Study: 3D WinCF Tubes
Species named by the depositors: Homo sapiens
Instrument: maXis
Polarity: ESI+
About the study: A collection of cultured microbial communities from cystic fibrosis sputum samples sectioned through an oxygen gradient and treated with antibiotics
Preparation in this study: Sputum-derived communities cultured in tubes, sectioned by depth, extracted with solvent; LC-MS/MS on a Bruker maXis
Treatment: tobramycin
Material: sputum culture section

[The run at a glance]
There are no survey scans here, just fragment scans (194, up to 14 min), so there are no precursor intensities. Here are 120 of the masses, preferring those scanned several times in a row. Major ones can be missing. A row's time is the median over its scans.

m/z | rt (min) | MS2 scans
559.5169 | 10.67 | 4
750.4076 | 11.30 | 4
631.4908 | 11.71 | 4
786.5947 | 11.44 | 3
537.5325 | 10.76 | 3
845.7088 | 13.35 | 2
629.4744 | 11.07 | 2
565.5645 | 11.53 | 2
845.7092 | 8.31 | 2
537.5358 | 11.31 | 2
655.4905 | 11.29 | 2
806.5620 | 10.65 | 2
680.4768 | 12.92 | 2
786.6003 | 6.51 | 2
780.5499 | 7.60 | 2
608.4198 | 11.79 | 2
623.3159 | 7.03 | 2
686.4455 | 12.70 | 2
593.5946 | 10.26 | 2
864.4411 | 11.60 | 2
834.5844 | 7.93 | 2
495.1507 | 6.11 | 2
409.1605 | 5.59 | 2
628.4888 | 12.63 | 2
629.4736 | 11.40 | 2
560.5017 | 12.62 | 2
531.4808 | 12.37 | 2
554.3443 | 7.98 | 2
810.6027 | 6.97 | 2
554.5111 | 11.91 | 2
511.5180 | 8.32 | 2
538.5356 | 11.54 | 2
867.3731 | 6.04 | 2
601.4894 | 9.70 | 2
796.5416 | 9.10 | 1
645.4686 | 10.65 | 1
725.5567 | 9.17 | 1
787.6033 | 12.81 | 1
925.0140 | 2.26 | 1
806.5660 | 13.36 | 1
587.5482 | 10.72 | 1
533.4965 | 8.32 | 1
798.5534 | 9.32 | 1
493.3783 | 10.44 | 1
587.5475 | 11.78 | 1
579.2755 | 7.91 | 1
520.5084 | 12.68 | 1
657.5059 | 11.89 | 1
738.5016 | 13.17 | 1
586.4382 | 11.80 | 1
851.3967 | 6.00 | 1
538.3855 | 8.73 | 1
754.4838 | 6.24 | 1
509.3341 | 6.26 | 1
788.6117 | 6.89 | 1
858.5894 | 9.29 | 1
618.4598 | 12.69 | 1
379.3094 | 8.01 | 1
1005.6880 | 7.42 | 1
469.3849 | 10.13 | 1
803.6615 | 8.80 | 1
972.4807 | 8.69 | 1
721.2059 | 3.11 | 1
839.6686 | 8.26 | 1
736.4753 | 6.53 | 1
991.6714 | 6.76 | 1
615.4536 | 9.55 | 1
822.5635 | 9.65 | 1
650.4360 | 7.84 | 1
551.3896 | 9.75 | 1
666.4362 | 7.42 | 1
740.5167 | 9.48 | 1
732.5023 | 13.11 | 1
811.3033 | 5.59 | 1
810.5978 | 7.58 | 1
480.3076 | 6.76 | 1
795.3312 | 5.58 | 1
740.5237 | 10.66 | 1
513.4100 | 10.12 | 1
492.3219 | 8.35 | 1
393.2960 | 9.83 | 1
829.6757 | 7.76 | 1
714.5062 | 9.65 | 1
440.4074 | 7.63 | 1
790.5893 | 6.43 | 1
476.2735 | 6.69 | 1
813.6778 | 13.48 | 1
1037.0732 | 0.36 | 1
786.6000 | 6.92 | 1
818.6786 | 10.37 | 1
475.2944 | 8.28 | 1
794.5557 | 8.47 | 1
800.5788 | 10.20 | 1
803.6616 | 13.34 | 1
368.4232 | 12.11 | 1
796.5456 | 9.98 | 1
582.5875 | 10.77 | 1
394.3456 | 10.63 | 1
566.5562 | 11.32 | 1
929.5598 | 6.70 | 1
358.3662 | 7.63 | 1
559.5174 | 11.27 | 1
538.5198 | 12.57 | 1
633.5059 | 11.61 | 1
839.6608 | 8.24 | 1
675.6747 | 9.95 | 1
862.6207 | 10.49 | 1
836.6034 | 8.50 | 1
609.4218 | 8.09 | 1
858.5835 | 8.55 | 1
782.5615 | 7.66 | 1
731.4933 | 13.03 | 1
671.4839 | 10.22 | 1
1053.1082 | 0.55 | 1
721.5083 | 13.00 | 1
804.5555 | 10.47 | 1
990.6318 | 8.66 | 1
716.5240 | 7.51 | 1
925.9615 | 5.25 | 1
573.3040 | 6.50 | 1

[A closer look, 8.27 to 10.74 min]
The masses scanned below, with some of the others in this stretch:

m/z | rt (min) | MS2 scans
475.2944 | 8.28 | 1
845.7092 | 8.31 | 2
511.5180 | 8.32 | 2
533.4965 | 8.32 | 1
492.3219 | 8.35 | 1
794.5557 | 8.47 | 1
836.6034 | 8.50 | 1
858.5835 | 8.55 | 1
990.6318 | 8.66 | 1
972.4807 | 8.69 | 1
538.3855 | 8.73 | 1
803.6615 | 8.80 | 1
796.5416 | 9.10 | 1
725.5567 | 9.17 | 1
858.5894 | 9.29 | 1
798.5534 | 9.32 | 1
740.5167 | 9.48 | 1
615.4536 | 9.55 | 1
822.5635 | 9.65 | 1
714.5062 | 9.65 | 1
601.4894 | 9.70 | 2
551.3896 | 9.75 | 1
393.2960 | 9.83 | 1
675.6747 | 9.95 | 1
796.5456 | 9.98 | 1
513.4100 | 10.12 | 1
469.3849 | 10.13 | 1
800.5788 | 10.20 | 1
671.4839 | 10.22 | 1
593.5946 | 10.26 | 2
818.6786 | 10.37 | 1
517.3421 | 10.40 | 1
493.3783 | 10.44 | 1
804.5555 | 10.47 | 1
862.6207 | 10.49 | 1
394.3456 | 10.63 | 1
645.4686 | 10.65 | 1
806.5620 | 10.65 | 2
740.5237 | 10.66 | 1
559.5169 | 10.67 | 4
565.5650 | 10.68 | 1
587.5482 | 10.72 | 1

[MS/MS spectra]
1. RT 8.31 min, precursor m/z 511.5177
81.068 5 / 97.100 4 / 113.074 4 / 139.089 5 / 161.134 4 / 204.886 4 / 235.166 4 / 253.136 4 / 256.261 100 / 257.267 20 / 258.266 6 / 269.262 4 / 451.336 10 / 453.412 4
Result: The ion at 256.261 would be the monomer if this is a proton-bound dimer. Ranked ion formulas (unconfirmed): C32H67N2O2+ 0.10. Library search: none.

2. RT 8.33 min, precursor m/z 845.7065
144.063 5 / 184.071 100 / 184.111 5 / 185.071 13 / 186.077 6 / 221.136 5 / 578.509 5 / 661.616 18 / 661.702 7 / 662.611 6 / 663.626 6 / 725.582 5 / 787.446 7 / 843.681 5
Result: Probably PC O-40:2, C48H94NO7P, as [M+NH4]+. Estimated probability 0.74.
Peaks: m/z 578.509 C36H68NO4+

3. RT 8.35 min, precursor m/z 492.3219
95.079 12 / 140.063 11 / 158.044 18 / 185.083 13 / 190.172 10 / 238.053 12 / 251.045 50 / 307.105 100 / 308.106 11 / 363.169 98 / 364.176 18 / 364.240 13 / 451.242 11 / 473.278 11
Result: Tentative composition C30H42N3O3+. Estimated probability 0.67.
Peaks: m/z 307.105 C18H15N2O3+; m/z 363.169 C22H23N2O3+; m/z 364.240 C23H30N3O+

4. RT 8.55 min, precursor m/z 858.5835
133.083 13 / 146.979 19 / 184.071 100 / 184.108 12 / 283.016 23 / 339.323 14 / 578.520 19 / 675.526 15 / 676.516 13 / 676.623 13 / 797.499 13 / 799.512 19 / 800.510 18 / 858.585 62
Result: Tentative composition C46H85NO11P+. Estimated probability 0.63.
Peaks: m/z 184.108 C6H19NO3P+; m/z 283.016 C15H8O4P+; m/z 339.323 C22H43O2+; m/z 676.623 C43H82NO4+; m/z 799.512 C43H76O11P+; m/z 800.510 C42H75NO11P+; m/z 858.585 C46H85NO11P+ (precursor)

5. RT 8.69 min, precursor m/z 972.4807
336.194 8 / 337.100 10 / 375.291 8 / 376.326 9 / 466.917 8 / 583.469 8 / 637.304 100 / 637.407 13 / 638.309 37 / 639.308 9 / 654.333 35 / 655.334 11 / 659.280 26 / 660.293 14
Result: Tentative composition C47H74NO20+. Estimated probability 0.54.
Peaks: m/z 336.194 C22H26NO2+; m/z 583.469 C38H63O4+; m/z 637.304 C29H49O15+; m/z 637.407 C39H57O7+; m/z 639.308 C25H51O18+; m/z 654.333 C29H52NO15+; m/z 660.293 C23H50NO20+

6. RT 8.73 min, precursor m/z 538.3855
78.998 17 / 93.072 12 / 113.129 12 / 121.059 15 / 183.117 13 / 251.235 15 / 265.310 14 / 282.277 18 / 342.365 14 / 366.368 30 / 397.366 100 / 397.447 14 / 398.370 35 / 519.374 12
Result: Tentative composition C27H57NO7P+.

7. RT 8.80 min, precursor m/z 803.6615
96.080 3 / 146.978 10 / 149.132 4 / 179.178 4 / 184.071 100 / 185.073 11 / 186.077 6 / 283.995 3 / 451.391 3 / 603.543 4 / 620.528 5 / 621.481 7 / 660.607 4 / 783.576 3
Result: Tentative composition C45H92N2O7P+. Estimated probability 0.74.
Peaks: m/z 179.178 C13H23+; m/z 603.543 C36H76O4P+; m/z 621.481 C34H70O7P+

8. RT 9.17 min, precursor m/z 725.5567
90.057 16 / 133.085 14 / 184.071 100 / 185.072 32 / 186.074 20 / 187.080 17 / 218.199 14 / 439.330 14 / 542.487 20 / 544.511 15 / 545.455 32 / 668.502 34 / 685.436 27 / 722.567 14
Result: A weak lead: SM 36:3;O3, C41H79N2O7P, [M+H-H2O]+. Estimated probability 0.57.
Peaks: m/z 668.502 C38H71NO6P+

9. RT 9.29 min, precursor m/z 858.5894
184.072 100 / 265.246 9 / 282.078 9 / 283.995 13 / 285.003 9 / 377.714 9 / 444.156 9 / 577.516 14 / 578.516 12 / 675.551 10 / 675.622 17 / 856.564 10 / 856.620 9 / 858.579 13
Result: Tentative composition C46H85NO11P+. Estimated probability 0.57.
Peaks: m/z 283.995 C10H7NO7P+; m/z 577.516 C37H69O4+; m/z 578.516 C36H68NO4+; m/z 858.579 C46H85NO11P+ (precursor)

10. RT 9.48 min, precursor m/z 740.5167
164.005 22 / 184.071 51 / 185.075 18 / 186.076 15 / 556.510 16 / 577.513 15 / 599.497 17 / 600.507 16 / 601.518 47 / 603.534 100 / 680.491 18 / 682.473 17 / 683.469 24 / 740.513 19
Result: Tentative composition C41H75NO8P+. A better scan would help confirm this. Estimated probability 0.79.
Peaks: m/z 599.497 C39H67O4+; m/z 600.507 C35H71NO4P+; m/z 601.518 C39H69O4+; m/z 603.534 C39H71O4+; m/z 682.473 C38H69NO7P+; m/z 740.513 C41H75NO8P+ (precursor)

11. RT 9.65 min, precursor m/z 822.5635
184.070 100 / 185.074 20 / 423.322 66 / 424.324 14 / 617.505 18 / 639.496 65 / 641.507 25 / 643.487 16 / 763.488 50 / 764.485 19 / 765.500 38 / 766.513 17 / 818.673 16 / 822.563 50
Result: Tentative composition C46H81NO9P+. Estimated probability 0.57.
Peaks: m/z 617.505 C39H70O3P+; m/z 763.488 C43H72O9P+; m/z 764.485 C42H71NO9P+; m/z 765.500 C43H74O9P+

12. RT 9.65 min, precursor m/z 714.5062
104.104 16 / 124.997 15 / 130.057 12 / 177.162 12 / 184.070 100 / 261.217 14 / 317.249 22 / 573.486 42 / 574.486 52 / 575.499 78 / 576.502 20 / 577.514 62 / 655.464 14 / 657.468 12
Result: Tentative composition C39H73NO8P+. Estimated probability 0.83.
Peaks: m/z 317.249 C21H33O2+; m/z 573.486 C37H65O4+; m/z 575.499 C37H67O4+; m/z 655.464 C37H68O7P+

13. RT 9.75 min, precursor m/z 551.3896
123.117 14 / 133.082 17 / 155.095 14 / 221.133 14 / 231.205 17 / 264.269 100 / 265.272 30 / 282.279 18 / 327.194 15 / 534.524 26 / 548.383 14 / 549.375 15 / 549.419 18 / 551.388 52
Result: Tentative composition C30H56NaO7+. This spectrum alone may not be enough to confirm it. Much of the strong signal is not assigned to this ion.

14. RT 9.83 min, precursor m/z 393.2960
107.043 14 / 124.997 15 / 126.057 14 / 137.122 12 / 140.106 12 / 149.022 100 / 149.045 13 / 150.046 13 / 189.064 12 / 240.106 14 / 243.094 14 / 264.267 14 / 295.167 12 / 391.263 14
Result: Tentative composition C22H42NaO4+. A better scan would help confirm this.

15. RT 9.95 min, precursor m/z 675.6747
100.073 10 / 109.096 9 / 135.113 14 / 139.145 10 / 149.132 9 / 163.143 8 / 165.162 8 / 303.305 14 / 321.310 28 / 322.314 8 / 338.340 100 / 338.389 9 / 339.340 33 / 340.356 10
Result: Tentative composition C44H87N2O2+. A better scan would help confirm this. Estimated probability 0.76.
Peaks: m/z 135.113 C5H15N2O2+; m/z 149.132 C11H17+; m/z 163.143 C7H19N2O2+; m/z 165.162 C12H21+; m/z 303.305 C22H39+; m/z 338.340 C22H44NO+; m/z 340.356 C22H46NO+

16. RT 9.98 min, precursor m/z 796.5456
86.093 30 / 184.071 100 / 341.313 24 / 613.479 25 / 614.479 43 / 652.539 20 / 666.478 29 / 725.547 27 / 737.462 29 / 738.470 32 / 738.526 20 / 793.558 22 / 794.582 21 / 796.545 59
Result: Tentative composition C44H79NO9P+. Estimated probability 0.57.
Peaks: m/z 666.478 C38H69NO6P+; m/z 725.547 C42H78O7P+; m/z 738.470 C40H69NO9P+; m/z 796.545 C44H79NO9P+ (precursor)

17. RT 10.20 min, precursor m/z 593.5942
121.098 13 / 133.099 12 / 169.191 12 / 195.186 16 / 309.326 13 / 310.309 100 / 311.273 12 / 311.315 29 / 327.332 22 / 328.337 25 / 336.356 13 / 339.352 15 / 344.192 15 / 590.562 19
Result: Tentative composition C38H77N2O2+. Much of the strong signal is not assigned to this ion.

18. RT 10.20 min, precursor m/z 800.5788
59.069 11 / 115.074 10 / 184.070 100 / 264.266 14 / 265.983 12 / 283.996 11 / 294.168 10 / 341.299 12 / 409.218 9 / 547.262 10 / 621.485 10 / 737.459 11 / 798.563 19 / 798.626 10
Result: Tentative composition C44H83NO9P+.

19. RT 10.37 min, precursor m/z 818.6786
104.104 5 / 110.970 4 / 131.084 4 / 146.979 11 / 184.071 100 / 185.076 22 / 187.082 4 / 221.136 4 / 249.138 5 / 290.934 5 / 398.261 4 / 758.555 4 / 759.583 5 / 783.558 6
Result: Tentative composition C46H94N2O7P+. The selected precursor is its M+1 isotope peak. Estimated probability 0.50.

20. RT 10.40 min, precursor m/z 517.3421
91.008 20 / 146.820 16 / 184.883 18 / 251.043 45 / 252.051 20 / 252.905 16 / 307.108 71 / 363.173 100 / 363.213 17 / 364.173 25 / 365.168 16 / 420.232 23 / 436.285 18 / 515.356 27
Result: Composition C31H50O4P+; not identified further. A better scan would help confirm this. Much of the strong signal is not assigned to this ion.

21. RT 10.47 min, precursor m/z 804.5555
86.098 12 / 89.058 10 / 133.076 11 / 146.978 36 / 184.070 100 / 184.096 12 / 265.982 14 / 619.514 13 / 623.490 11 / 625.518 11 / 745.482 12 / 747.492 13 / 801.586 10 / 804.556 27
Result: Tentative composition C46H79NO8P+.

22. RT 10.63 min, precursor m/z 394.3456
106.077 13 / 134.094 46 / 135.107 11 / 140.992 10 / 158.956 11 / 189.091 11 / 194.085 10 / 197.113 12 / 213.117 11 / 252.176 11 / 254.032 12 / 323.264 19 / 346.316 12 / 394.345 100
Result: Composition C28H44N+; not identified further. A better scan would help confirm this.

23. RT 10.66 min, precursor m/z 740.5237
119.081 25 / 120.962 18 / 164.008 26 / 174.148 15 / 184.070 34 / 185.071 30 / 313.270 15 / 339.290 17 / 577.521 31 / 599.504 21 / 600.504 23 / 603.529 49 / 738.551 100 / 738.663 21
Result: Tentative composition C41H75NO8P+.

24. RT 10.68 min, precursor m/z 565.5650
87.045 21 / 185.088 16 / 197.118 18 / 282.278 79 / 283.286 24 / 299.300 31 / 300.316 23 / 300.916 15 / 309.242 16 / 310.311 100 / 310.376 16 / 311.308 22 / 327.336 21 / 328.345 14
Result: Tentative composition C36H73N2O2+.

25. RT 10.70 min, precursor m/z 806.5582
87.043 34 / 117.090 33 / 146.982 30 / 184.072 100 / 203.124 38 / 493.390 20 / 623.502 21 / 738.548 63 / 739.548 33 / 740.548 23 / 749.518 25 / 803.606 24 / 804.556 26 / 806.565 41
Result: Low-mass fragments fit 87.043 C4H7O2+. Formula: undetermined. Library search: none.

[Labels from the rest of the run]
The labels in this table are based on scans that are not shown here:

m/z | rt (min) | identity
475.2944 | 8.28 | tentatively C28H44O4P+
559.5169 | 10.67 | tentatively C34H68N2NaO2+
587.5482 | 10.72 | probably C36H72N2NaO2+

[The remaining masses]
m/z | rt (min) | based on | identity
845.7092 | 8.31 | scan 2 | likely PC O-40:2, C48H94NO7P [M+NH4]+
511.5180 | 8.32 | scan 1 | unlabelled
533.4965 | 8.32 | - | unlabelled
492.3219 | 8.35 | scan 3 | tentatively C30H42N3O3+
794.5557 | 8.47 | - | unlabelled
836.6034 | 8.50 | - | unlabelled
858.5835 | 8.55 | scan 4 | tentatively C46H85NO11P+
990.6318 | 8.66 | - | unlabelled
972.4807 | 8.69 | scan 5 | tentatively C47H74NO20+
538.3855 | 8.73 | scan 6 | tentatively C27H57NO7P+
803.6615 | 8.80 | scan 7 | tentatively C45H92N2O7P+
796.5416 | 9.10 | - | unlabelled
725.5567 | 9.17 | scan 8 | tentatively SM 36:3;O3, C41H79N2O7P [M+H-H2O]+
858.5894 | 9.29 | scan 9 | tentatively C46H85NO11P+
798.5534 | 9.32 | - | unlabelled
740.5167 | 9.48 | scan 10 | tentatively C41H75NO8P+
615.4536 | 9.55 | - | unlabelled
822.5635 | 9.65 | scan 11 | tentatively C46H81NO9P+
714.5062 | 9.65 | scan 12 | tentatively C39H73NO8P+
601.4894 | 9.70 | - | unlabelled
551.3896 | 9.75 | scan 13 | tentatively C30H56NaO7+ (the spectrum may be mixed)
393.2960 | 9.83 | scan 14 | tentatively C22H42NaO4+
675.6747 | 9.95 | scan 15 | tentatively C44H87N2O2+
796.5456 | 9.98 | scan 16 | tentatively C44H79NO9P+
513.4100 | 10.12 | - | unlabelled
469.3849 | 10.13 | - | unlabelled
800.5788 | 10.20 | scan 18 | tentatively C44H83NO9P+
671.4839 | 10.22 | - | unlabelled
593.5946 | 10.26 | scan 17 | tentatively C38H77N2O2+ (the spectrum may be mixed)
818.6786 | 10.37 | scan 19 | perhaps an isotope peak of C46H94N2O7P+
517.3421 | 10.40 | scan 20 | probably C31H50O4P+ (the spectrum may be mixed)
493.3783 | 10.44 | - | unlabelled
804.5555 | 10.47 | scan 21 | tentatively C46H79NO8P+
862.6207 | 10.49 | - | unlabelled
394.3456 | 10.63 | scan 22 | probably C28H44N+
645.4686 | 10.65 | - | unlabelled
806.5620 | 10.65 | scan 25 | unlabelled
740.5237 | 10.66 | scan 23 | tentatively C41H75NO8P+
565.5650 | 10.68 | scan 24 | tentatively C36H73N2O2+